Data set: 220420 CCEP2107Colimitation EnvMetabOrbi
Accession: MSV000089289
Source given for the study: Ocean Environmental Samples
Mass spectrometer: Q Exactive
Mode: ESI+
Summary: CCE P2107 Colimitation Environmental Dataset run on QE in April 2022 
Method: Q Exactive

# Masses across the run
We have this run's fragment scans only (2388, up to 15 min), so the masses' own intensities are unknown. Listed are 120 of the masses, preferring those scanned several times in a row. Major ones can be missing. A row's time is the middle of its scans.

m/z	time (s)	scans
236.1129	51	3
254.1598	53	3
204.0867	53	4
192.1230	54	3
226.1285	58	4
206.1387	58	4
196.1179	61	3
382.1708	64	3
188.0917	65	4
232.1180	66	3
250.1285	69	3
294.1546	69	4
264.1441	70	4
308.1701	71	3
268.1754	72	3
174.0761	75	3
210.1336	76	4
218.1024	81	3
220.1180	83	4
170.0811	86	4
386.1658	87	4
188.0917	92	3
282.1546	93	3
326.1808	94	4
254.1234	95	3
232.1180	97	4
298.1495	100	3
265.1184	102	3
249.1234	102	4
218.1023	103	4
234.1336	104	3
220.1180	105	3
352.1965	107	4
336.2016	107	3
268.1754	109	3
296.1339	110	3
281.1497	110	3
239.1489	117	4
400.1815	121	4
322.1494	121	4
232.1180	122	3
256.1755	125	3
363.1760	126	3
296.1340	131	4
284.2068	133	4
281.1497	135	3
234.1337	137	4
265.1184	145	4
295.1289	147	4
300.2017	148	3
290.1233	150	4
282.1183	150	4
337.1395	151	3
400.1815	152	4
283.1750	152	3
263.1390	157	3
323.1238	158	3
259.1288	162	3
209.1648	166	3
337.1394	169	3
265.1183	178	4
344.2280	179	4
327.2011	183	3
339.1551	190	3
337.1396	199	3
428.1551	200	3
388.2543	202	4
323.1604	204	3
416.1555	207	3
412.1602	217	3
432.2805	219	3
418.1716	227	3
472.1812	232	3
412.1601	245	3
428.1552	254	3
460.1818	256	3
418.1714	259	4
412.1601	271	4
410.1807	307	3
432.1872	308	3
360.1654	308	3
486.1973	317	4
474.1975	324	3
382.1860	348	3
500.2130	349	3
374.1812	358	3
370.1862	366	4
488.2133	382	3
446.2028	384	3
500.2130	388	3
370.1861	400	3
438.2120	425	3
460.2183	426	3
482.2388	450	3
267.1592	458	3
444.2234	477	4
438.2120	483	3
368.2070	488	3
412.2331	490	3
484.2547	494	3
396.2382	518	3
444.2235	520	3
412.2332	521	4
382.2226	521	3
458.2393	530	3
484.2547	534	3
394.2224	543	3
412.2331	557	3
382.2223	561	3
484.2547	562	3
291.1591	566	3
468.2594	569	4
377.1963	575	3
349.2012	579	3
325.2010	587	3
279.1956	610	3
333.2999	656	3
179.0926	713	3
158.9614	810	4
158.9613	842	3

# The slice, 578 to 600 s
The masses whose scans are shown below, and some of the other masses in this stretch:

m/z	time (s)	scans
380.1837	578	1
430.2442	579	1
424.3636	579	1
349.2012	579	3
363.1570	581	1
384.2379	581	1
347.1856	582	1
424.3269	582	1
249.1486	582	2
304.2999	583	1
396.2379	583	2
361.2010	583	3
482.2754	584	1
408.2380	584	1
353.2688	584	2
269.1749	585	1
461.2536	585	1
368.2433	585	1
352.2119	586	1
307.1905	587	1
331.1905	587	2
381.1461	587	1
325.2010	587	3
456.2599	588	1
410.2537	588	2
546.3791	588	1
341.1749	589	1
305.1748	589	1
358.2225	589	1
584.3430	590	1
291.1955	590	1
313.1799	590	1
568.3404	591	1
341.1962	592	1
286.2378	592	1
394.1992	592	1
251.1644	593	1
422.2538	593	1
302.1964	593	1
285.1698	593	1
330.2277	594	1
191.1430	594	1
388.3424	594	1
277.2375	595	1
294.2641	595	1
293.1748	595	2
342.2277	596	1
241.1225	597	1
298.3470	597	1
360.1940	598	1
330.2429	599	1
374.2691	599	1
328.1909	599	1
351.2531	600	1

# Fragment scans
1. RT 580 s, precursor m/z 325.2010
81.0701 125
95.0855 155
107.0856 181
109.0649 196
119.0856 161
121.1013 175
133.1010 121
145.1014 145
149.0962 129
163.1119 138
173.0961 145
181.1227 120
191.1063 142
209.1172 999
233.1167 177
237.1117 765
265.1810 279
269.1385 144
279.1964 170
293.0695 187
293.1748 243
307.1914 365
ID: Ion formula C18H29O5+; adduct and structure open.
Annotated peaks:
307.1914: C18H27O4+ (H2O lost)
293.1748: C17H25O4+ (CH4O lost)
279.1964: C17H27O3+ (CH2O2 lost)
269.1385: C14H21O5+ (C4H8 lost)
237.1117: C13H17O4+ (C5H12O lost)
209.1172: C12H17O3+
191.1063: C12H15O2+
181.1227: C11H17O2+
173.0961: C12H13O+
163.1119: C11H15O+
149.0962: C10H13O+
145.1014: C11H13+
133.1010: C10H13+
121.1013: C9H13+
119.0856: C9H11+
109.0649: C7H9O+
107.0856: C8H11+
95.0855: C7H11+
81.0701: C6H9+

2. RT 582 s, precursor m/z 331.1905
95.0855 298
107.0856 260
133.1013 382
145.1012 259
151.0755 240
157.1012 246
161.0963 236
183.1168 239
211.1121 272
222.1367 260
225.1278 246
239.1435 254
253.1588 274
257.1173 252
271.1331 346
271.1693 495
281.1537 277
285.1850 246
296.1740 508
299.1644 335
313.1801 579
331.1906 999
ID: Ion formula C20H27O4+; adduct and structure open.
Annotated peaks:
331.1906: C20H27O4+ (precursor)
313.1801: C20H25O3+ (H2O lost)
299.1644: C19H23O3+ (CH4O lost)
285.1850: C19H25O2+ (CH2O2 lost)
281.1537: C19H21O2+
271.1693: C18H23O2+ (C2H4O2 lost)
271.1331: C17H19O3+ (C3H8O lost)
257.1173: C16H17O3+ (C4H10O lost)
253.1588: C18H21O+ (C2H6O3 lost)
239.1435: C17H19O+ (C3H8O3 lost)
225.1278: C16H17O+
211.1121: C15H15O+
183.1168: C14H15+
161.0963: C11H13O+
157.1012: C12H13+
151.0755: C9H11O2+
145.1012: C11H13+
133.1013: C10H13+
107.0856: C8H11+
95.0855: C7H11+

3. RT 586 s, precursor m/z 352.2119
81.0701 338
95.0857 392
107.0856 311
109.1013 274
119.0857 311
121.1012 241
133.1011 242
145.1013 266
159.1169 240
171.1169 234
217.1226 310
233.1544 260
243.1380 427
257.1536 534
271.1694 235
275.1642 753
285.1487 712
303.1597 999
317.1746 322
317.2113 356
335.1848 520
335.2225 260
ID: Likely formula C19H26O5 ([M+NH4]+, ion C19H30NO5+).
Annotated peaks:
335.1848: C19H27O5+ (NH3 lost)
317.1746: C19H25O4+ (H2O + NH3 lost)
303.1597: C18H23O4+
285.1487: C18H21O3+
275.1642: C17H23O3+ (C2H7NO2 lost)
271.1694: C18H23O2+
257.1536: C17H21O2+
243.1380: C16H19O2+
233.1544: C15H21O2+
217.1226: C14H17O2+
171.1169: C13H15+
159.1169: C12H15+
145.1013: C11H13+
133.1011: C10H13+
121.1012: C9H13+
119.0857: C9H11+
109.1013: C8H13+
107.0856: C8H11+
95.0857: C7H11+
81.0701: C6H9+

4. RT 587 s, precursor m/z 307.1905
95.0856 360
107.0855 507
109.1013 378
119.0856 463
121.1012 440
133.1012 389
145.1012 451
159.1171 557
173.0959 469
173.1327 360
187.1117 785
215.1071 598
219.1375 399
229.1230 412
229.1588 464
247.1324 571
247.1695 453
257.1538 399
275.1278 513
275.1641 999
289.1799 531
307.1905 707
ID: Ion formula C18H27O4+; adduct and structure open.
Annotated peaks:
307.1905: C18H27O4+ (precursor)
289.1799: C18H25O3+ (H2O lost)
275.1641: C17H23O3+ (CH4O lost)
257.1538: C17H21O2+
247.1695: C16H23O2+ (C2H4O2 lost)
247.1324: C15H19O3+ (C3H8O lost)
229.1588: C16H21O+ (C2H6O3 lost)
229.1230: C15H17O2+
219.1375: C14H19O2+ (C4H8O2 lost)
187.1117: C13H15O+
173.1327: C13H17+
173.0959: C12H13O+
159.1171: C12H15+
145.1012: C11H13+
133.1012: C10H13+
121.1012: C9H13+
119.0856: C9H11+
109.1013: C8H13+
107.0855: C8H11+
95.0856: C7H11+

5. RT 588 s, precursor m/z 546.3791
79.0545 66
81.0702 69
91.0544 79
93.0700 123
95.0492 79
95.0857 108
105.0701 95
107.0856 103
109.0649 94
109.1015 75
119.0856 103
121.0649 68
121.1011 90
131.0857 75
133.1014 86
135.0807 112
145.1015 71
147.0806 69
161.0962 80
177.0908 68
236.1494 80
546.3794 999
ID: Ion formula C32H52NO6+; adduct and structure open.
Annotated peaks:
546.3794: C32H52NO6+ (precursor)
236.1494: C10H22NO5+
177.0908: C11H13O2+
161.0962: C11H13O+
147.0806: C10H11O+
145.1015: C11H13+
135.0807: C9H11O+
133.1014: C10H13+
131.0857: C10H11+
121.1011: C9H13+
121.0649: C8H9O+
119.0856: C9H11+
109.1015: C8H13+
109.0649: C7H9O+
107.0856: C8H11+
105.0701: C8H9+
95.0857: C7H11+
95.0492: C6H7O+
93.0700: C7H9+
91.0544: C7H7+
81.0702: C6H9+
79.0545: C6H7+

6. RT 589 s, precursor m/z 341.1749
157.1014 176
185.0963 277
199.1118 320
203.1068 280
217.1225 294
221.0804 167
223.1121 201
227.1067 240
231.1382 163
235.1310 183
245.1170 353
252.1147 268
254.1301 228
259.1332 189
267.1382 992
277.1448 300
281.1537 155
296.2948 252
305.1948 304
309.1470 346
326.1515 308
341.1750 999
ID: Ion formula C21H25O4+; adduct and structure open.
Annotated peaks:
341.1750: C21H25O4+ (precursor)
326.1515: C20H22O4+•
281.1537: C19H21O2+ (C2H4O2 lost)
267.1382: C18H19O2+ (C3H6O2 lost)
259.1332: C16H19O3+ (C5H6O lost)
254.1301: C17H18O2+•
252.1147: C17H16O2+•
245.1170: C15H17O3+ (C6H8O lost)
231.1382: C15H19O2+
227.1067: C15H15O2+
223.1121: C16H15O+
221.0804: C12H13O4+
217.1225: C14H17O2+
203.1068: C13H15O2+
199.1118: C14H15O+
185.0963: C13H13O+
157.1014: C12H13+

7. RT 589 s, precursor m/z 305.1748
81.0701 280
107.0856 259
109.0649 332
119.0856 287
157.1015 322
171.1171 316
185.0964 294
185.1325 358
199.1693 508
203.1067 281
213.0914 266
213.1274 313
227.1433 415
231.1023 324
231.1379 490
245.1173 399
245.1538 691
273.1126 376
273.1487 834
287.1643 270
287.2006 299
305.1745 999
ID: Ion formula C18H25O4+; adduct and structure open.
Annotated peaks:
305.1745: C18H25O4+ (precursor)
287.1643: C18H23O3+ (H2O lost)
273.1487: C17H21O3+ (CH4O lost)
245.1538: C16H21O2+ (C2H4O2 lost)
245.1173: C15H17O3+ (C3H8O lost)
231.1379: C15H19O2+ (C3H6O2 lost)
231.1023: C14H15O3+ (C4H10O lost)
227.1433: C16H19O+ (C2H6O3 lost)
213.1274: C15H17O+ (C3H8O3 lost)
203.1067: C13H15O2+
185.1325: C14H17+
185.0964: C13H13O+
171.1171: C13H15+
157.1015: C12H13+
119.0856: C9H11+
109.0649: C7H9O+
107.0856: C8H11+
81.0701: C6H9+

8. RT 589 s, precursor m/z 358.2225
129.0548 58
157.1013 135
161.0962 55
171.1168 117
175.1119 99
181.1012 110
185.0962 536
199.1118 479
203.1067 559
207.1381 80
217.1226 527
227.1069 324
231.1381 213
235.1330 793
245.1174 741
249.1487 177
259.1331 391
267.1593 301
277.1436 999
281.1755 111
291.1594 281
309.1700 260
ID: Likely formula C18H28O6 ([M+NH4]+, ion C18H32NO6+).
Annotated peaks:
309.1700: C17H25O5+
291.1594: C17H23O4+
281.1755: C16H25O4+ (C2H7NO2 lost)
277.1436: C16H21O4+
267.1593: C15H23O4+ (C3H9NO2 lost)
259.1331: C16H19O3+
249.1487: C15H21O3+
245.1174: C15H17O3+
231.1381: C15H19O2+
227.1069: C15H15O2+
207.1381: C13H19O2+
185.0962: C13H13O+
181.1012: C14H13+
175.1119: C12H15O+
171.1168: C13H15+
161.0962: C11H13O+
157.1013: C12H13+
129.0548: C6H9O3+

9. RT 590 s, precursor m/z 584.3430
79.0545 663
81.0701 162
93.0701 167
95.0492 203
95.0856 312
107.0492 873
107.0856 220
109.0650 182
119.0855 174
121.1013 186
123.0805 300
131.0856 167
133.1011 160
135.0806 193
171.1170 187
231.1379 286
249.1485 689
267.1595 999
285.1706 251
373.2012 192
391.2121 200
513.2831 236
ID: Likely formula C30H46O10 ([M+NH4]+, ion C30H50NO10+).
Annotated peaks:
391.2121: C22H31O6+
285.1706: C15H25O5+
267.1595: C15H23O4+
249.1485: C15H21O3+
231.1379: C15H19O2+
171.1170: C13H15+
135.0806: C9H11O+
133.1011: C10H13+
131.0856: C10H11+
123.0805: C8H11O+
121.1013: C9H13+
119.0855: C9H11+
109.0650: C7H9O+
107.0856: C8H11+
107.0492: C7H7O+
95.0856: C7H11+
95.0492: C6H7O+
93.0701: C7H9+
81.0701: C6H9+
79.0545: C6H7+

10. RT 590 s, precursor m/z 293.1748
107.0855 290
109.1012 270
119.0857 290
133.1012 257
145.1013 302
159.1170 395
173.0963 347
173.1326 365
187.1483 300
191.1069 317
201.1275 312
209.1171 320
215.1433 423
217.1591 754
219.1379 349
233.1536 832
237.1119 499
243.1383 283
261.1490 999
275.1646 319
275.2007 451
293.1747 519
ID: Ion formula C17H25O4+; adduct and structure open.
Annotated peaks:
293.1747: C17H25O4+ (precursor)
275.1646: C17H23O3+ (H2O lost)
261.1490: C16H21O3+ (CH4O lost)
243.1383: C16H19O2+
237.1119: C13H17O4+ (C4H8 lost)
233.1536: C15H21O2+ (C2H4O2 lost)
219.1379: C14H19O2+ (C3H6O2 lost)
217.1591: C15H21O+ (C2H4O3 lost)
215.1433: C15H19O+ (C2H6O3 lost)
209.1171: C12H17O3+ (C5H8O lost)
201.1275: C14H17O+ (C3H8O3 lost)
191.1069: C12H15O2+
187.1483: C14H19+
173.1326: C13H17+
173.0963: C12H13O+
159.1170: C12H15+
145.1013: C11H13+
133.1012: C10H13+
119.0857: C9H11+
109.1012: C8H13+
107.0855: C8H11+

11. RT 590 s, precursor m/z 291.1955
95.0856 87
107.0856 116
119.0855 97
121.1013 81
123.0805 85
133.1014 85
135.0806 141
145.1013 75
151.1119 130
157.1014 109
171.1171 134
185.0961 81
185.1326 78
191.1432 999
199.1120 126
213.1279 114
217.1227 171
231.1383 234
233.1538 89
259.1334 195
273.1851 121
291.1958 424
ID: Ion formula C18H27O3+; adduct and structure open.
Annotated peaks:
291.1958: C18H27O3+ (precursor)
273.1851: C18H25O2+ (H2O lost)
233.1538: C15H21O2+ (C3H6O lost)
231.1383: C15H19O2+ (C3H8O lost)
217.1227: C14H17O2+ (C4H10O lost)
213.1279: C15H17O+
191.1432: C13H19O+
185.1326: C14H17+
171.1171: C13H15+
157.1014: C12H13+
151.1119: C10H15O+
145.1013: C11H13+
135.0806: C9H11O+
133.1014: C10H13+
123.0805: C8H11O+
121.1013: C9H13+
119.0855: C9H11+
107.0856: C8H11+
95.0856: C7H11+

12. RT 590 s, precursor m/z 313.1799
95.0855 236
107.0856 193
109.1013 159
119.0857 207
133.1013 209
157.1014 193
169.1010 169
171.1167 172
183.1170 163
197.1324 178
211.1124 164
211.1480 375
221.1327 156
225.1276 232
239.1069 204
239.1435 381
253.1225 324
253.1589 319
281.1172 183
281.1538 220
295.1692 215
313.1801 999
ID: Ion formula C20H25O3+; adduct and structure open.
Annotated peaks:
313.1801: C20H25O3+ (precursor)
295.1692: C20H23O2+ (H2O lost)
281.1538: C19H21O2+ (CH4O lost)
253.1589: C18H21O+ (C2H4O2 lost)
253.1225: C17H17O2+ (C3H8O lost)
239.1435: C17H19O+ (C3H6O2 lost)
239.1069: C16H15O2+ (C4H10O lost)
225.1276: C16H17O+ (C4H8O2 lost)
221.1327: C17H17+ (C3H8O3 lost)
211.1480: C16H19+
211.1124: C15H15O+
197.1324: C15H17+
183.1170: C14H15+
171.1167: C13H15+
169.1010: C13H13+
157.1014: C12H13+
133.1013: C10H13+
119.0857: C9H11+
109.1013: C8H13+
107.0856: C8H11+
95.0855: C7H11+

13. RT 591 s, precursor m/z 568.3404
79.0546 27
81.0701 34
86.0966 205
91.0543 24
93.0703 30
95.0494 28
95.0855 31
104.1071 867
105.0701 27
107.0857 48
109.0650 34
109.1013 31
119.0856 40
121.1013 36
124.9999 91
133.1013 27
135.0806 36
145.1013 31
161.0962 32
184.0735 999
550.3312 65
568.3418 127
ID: Level 3: LPC 22:6 | C30H50NO7P | [M+H]+.
Annotated peaks:
568.3418: C30H51NO7P+ (precursor)
550.3312: C30H49NO6P+ (H2O lost)
184.0735: C5H15NO4P+
124.9999: C2H6O4P+
119.0856: C9H11+
107.0857: C8H11+
104.1071: C5H14NO+
86.0966: C5H12N+

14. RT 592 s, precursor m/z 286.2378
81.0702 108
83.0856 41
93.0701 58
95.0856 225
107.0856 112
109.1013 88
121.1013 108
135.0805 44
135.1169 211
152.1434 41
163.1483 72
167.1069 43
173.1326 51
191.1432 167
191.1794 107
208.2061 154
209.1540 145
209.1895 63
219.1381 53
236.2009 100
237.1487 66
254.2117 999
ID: Ion formula C16H32NO3+; adduct and structure open.
Annotated peaks:
254.2117: C15H28NO2+ (CH4O lost)
236.2009: C15H26NO+
209.1895: C14H25O+ (C2H7NO2 lost)
209.1540: C13H21O2+
208.2061: C14H26N+ (C2H6O3 lost)
191.1794: C14H23+
191.1432: C13H19O+
173.1326: C13H17+
152.1434: C10H18N+
135.1169: C10H15+
135.0805: C9H11O+
121.1013: C9H13+
109.1013: C8H13+
107.0856: C8H11+
95.0856: C7H11+
93.0701: C7H9+
83.0856: C6H11+
81.0702: C6H9+

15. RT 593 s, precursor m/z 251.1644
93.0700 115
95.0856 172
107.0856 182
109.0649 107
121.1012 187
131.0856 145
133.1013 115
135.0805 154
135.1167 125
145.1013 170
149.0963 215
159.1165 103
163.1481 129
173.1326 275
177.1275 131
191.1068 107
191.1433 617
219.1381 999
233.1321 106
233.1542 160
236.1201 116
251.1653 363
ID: Likely formula C15H22O3 ([M+H]+, ion C15H23O3+).
Annotated peaks:
251.1653: C15H23O3+ (precursor)
233.1542: C15H21O2+ (H2O lost)
219.1381: C14H19O2+ (CH4O lost)
191.1433: C13H19O+ (C2H4O2 lost)
191.1068: C12H15O2+ (C3H8O lost)
177.1275: C12H17O+ (C3H6O2 lost)
173.1326: C13H17+ (C2H6O3 lost)
163.1481: C12H19+ (C3H4O3 lost)
159.1165: C12H15+ (C3H8O3 lost)
149.0963: C10H13O+
145.1013: C11H13+
135.1167: C10H15+
135.0805: C9H11O+
133.1013: C10H13+
131.0856: C10H11+
121.1012: C9H13+
109.0649: C7H9O+
107.0856: C8H11+
95.0856: C7H11+
93.0700: C7H9+

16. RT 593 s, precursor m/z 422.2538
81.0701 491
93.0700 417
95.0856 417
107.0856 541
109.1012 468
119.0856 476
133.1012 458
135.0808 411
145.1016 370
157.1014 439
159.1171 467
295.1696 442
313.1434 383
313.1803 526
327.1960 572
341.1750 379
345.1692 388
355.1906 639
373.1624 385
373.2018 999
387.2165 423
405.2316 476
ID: Likely formula C23H32O6 ([M+NH4]+, ion C23H36NO6+).
Annotated peaks:
387.2165: C23H31O5+ (H2O + NH3 lost)
373.2018: C22H29O5+
355.1906: C22H27O4+
345.1692: C20H25O5+
341.1750: C21H25O4+
327.1960: C21H27O3+
313.1803: C20H25O3+
295.1696: C20H23O2+
159.1171: C12H15+
157.1014: C12H13+
145.1016: C11H13+
135.0808: C9H11O+
133.1012: C10H13+
119.0856: C9H11+
109.1012: C8H13+
107.0856: C8H11+
95.0856: C7H11+
93.0700: C7H9+
81.0701: C6H9+

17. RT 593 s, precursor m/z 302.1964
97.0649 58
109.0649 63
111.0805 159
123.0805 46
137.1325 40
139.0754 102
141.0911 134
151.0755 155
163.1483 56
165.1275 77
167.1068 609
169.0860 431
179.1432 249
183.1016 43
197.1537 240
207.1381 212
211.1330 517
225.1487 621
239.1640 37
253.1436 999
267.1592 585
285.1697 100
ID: Ion formula C15H28NO5+; adduct and structure open.
Annotated peaks:
285.1697: C15H25O5+ (NH3 lost)
267.1592: C15H23O4+ (H2O + NH3 lost)
253.1436: C14H21O4+
225.1487: C13H21O3+ (C2H7NO2 lost)
211.1330: C12H19O3+ (C3H9NO2 lost)
207.1381: C13H19O2+
197.1537: C12H21O2+
183.1016: C10H15O3+
179.1432: C12H19O+
169.0860: C9H13O3+
167.1068: C10H15O2+
165.1275: C11H17O+
163.1483: C12H19+
151.0755: C9H11O2+
141.0911: C8H13O2+
139.0754: C8H11O2+
123.0805: C8H11O+
111.0805: C7H11O+
109.0649: C7H9O+
97.0649: C6H9O+

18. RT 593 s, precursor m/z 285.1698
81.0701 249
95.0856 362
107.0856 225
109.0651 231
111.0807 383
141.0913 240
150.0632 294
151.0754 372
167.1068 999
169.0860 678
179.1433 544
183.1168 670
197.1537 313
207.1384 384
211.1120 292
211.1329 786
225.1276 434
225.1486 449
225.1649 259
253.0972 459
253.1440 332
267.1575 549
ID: Ion formula C15H25O5+; adduct and structure open.
Annotated peaks:
253.1440: C14H21O4+ (CH4O lost)
225.1486: C13H21O3+ (C2H4O2 lost)
211.1329: C12H19O3+ (C3H6O2 lost)
207.1384: C13H19O2+ (C2H6O3 lost)
197.1537: C12H21O2+ (C3H4O3 lost)
183.1168: C14H15+
179.1433: C12H19O+
169.0860: C9H13O3+
167.1068: C10H15O2+
151.0754: C9H11O2+
141.0913: C8H13O2+
111.0807: C7H11O+
109.0651: C7H9O+
107.0856: C8H11+
95.0856: C7H11+
81.0701: C6H9+

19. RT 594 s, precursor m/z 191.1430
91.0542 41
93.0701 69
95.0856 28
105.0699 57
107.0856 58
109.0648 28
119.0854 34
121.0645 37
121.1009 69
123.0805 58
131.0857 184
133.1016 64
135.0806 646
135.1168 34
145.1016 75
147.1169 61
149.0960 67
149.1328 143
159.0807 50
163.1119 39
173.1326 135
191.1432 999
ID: Ion formula C13H19O+; adduct and structure open.
Annotated peaks:
191.1432: C13H19O+ (precursor)
173.1326: C13H17+ (H2O lost)
163.1119: C11H15O+ (C2H4 lost)
149.1328: C11H17+ (C2H2O lost)
149.0960: C10H13O+ (C3H6 lost)
147.1169: C11H15+ (C2H4O lost)
145.1016: C11H13+ (C2H6O lost)
135.1168: C10H15+ (C3H4O lost)
135.0806: C9H11O+ (C4H8 lost)
133.1016: C10H13+ (C3H6O lost)
131.0857: C10H11+ (C3H8O lost)
123.0805: C8H11O+ (C5H8 lost)
121.1009: C9H13+ (C4H6O lost)
121.0645: C8H9O+ (C5H10 lost)
119.0854: C9H11+ (C4H8O lost)
109.0648: C7H9O+ (C6H10 lost)
107.0856: C8H11+ (C5H8O lost)
105.0699: C8H9+ (C5H10O lost)
95.0856: C7H11+ (C6H8O lost)
93.0701: C7H9+ (C6H10O lost)
91.0542: C7H7+

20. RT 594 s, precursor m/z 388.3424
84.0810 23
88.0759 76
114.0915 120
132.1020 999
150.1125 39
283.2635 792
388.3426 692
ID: Ion formula C22H46NO4+; adduct and structure open. Class: Fatty Acyls.
Annotated peaks:
388.3426: C22H46NO4+ (precursor)
283.2635: C18H35O2+
132.1020: C6H14NO2+
114.0915: C6H12NO+
88.0759: C4H10NO+

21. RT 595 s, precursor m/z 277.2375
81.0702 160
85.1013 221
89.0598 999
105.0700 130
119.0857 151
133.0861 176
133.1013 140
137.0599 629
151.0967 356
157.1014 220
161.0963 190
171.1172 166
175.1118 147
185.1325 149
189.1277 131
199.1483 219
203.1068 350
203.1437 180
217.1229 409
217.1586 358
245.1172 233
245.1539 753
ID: Tentatively 2-[2-(2-nonoxyethoxy)ethoxy]ethanol, CCCCCCCCCOCCOCCOCCO or a related isomer (C15H32O4, [M+H]+).

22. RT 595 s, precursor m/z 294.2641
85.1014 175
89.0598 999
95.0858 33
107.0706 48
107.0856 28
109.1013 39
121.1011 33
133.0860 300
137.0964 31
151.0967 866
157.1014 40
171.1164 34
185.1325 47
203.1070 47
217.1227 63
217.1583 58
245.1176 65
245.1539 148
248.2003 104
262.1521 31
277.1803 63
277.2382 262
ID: Elutes with scan 21, and the two masses fit one molecule, C15H32O4, as [M+H]+ there and [M+NH4]+ here. So this ion is probably C15H36NO4+.
Annotated peaks:
277.2382: C15H33O4+ (NH3 lost)
151.0967: C6H15O4+
107.0706: C4H11O3+
85.1014: C6H13+
Structure candidates for C15H32O4 [M+NH4]+, most likely first:
2-[2-(2-nonoxyethoxy)ethoxy]ethanol, CCCCCCCCCOCCOCCOCCO (45%)
2-[2-[2-(7-methyloctoxy)ethoxy]ethoxy]ethanol, CC(C)CCCCCCOCCOCCOCCO (4%)
something else (51%)

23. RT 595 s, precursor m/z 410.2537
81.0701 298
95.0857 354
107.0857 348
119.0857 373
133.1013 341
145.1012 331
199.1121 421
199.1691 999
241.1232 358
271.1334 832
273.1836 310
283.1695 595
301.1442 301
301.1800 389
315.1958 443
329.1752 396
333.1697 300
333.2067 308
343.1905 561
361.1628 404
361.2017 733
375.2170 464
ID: Likely formula C22H32O6 ([M+NH4]+, ion C22H36NO6+).
Annotated peaks:
375.2170: C22H31O5+ (H2O + NH3 lost)
361.2017: C21H29O5+
343.1905: C21H27O4+
333.2067: C20H29O4+ (C2H7NO2 lost)
333.1697: C19H25O5+
329.1752: C20H25O4+
315.1958: C20H27O3+
301.1800: C19H25O3+
283.1695: C19H23O2+
199.1691: C12H23O2+
199.1121: C14H15O+
145.1012: C11H13+
133.1013: C10H13+
119.0857: C9H11+
107.0857: C8H11+
95.0857: C7H11+
81.0701: C6H9+

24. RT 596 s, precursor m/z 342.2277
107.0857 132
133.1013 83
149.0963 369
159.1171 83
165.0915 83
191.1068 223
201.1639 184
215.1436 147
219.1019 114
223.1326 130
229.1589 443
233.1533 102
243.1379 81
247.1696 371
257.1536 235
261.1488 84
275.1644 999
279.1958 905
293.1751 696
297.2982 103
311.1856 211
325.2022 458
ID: Likely formula C18H28O5 ([M+NH4]+, ion C18H32NO5+).
Annotated peaks:
325.2022: C18H29O5+ (NH3 lost)
311.1856: C17H27O5+ (CH5N lost)
293.1751: C17H25O4+
279.1958: C17H27O3+ (CH5NO2 lost)
275.1644: C17H23O3+
261.1488: C16H21O3+
257.1536: C17H21O2+
247.1696: C16H23O2+
243.1379: C16H19O2+
233.1533: C15H21O2+
229.1589: C16H21O+
223.1326: C13H19O3+
215.1436: C15H19O+
201.1639: C15H21+
165.0915: C10H13O2+
159.1171: C12H15+
149.0963: C10H13O+
133.1013: C10H13+
107.0857: C8H11+

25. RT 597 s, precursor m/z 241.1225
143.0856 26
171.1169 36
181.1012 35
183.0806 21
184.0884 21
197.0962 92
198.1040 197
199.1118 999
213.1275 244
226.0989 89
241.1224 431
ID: Ion formula C16H17O2+; adduct and structure open.
Annotated peaks:
241.1224: C16H17O2+ (precursor)
213.1275: C15H17O+ (CO lost)
199.1118: C14H15O+ (C2H2O lost)
198.1040: C14H14O+•
197.0962: C14H13O+ (C2H4O lost)

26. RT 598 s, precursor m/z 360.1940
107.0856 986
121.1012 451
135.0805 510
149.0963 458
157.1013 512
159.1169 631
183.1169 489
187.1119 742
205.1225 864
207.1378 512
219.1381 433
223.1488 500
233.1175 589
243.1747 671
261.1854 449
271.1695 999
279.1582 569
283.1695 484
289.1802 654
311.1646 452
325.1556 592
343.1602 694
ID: Ion formula C18H31ClNO4+; adduct and structure open.
Annotated peaks:
325.1556: C18H26ClO3+ (H2O + NH3 lost)
311.1646: C17H26ClNO2+•
283.1695: C16H26ClNO+•
261.1854: C17H25O2+
243.1747: C17H23O+
223.1488: C17H19+
207.1378: C13H19O2+
187.1119: C13H15O+
183.1169: C14H15+
159.1169: C12H15+
157.1013: C12H13+
149.0963: C10H13O+
135.0805: C9H11O+
121.1012: C9H13+
107.0856: C8H11+

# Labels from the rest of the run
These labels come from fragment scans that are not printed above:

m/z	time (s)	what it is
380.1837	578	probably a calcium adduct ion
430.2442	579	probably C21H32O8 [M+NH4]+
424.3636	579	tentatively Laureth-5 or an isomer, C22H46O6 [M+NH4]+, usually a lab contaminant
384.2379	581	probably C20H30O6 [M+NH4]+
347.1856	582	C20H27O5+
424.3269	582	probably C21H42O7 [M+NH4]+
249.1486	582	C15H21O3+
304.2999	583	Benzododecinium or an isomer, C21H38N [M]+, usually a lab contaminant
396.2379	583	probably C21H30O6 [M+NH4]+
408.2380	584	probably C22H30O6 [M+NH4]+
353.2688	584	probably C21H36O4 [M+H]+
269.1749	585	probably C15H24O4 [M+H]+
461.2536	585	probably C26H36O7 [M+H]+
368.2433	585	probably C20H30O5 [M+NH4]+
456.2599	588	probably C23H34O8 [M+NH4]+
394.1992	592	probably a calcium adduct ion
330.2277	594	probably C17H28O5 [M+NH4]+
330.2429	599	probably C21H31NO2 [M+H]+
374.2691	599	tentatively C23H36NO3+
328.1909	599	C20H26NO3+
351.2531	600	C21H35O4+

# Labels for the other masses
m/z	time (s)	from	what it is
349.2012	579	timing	probably [M+H-H2O]+ of the molecule that gives 384.2379 (C20H30O6)
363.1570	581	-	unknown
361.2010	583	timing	probably [M+H-H2O]+ of the molecule that gives 396.2379 (C21H30O6)
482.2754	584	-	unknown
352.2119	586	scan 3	probably C19H26O5 [M+NH4]+
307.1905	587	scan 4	C18H27O4+
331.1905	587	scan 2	C20H27O4+
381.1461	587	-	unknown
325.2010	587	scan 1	C18H29O5+
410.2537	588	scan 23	probably C22H32O6 [M+NH4]+
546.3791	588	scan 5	C32H52NO6+
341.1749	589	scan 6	C21H25O4+
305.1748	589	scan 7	C18H25O4+
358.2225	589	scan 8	probably C18H28O6 [M+NH4]+
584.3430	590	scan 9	probably C30H46O10 [M+NH4]+
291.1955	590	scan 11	C18H27O3+
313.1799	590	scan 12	C20H25O3+
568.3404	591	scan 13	LPC 22:6, C30H50NO7P [M+H]+
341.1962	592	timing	probably [M+H]+ of the molecule that gives 358.2225 (C18H28O6)
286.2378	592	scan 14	C16H32NO3+
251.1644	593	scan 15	probably C15H22O3 [M+H]+
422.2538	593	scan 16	probably C23H32O6 [M+NH4]+
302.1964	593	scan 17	C15H28NO5+
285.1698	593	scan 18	C15H25O5+
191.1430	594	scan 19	C13H19O+
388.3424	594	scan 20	C22H46NO4+
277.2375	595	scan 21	tentatively 2-[2-(2-nonoxyethoxy)ethoxy]ethanol or an isomer, C15H32O4 [M+H]+, usually a lab contaminant
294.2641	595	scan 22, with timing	probably [M+NH4]+ of the molecule that gives 277.2375 (tentatively 2-[2-(2-nonoxyethoxy)ethoxy]ethanol or an isomer), usually a lab contaminant
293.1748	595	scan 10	C17H25O4+
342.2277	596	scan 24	probably C18H28O5 [M+NH4]+
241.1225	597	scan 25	C16H17O2+
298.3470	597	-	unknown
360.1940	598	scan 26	C18H31ClNO4+

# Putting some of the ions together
- At 581 s, 2 masses probably come from one molecule, C20H30O6: 384.2379 [M+NH4]+ and 349.2012 [M+H-H2O]+.
- At 583 s, 2 masses probably come from one molecule, C21H30O6: 396.2379 [M+NH4]+ and 361.2010 [M+H-H2O]+.
- At 589 s, 2 masses probably come from one molecule, C18H28O6: 358.2225 [M+NH4]+ and 341.1962 [M+H]+.
- At 595 s, 2 masses probably come from one molecule, tentatively 2-[2-(2-nonoxyethoxy)ethoxy]ethanol or an isomer (C15H32O4), usually a lab contaminant: 277.2375 [M+H]+ and 294.2641 [M+NH4]+.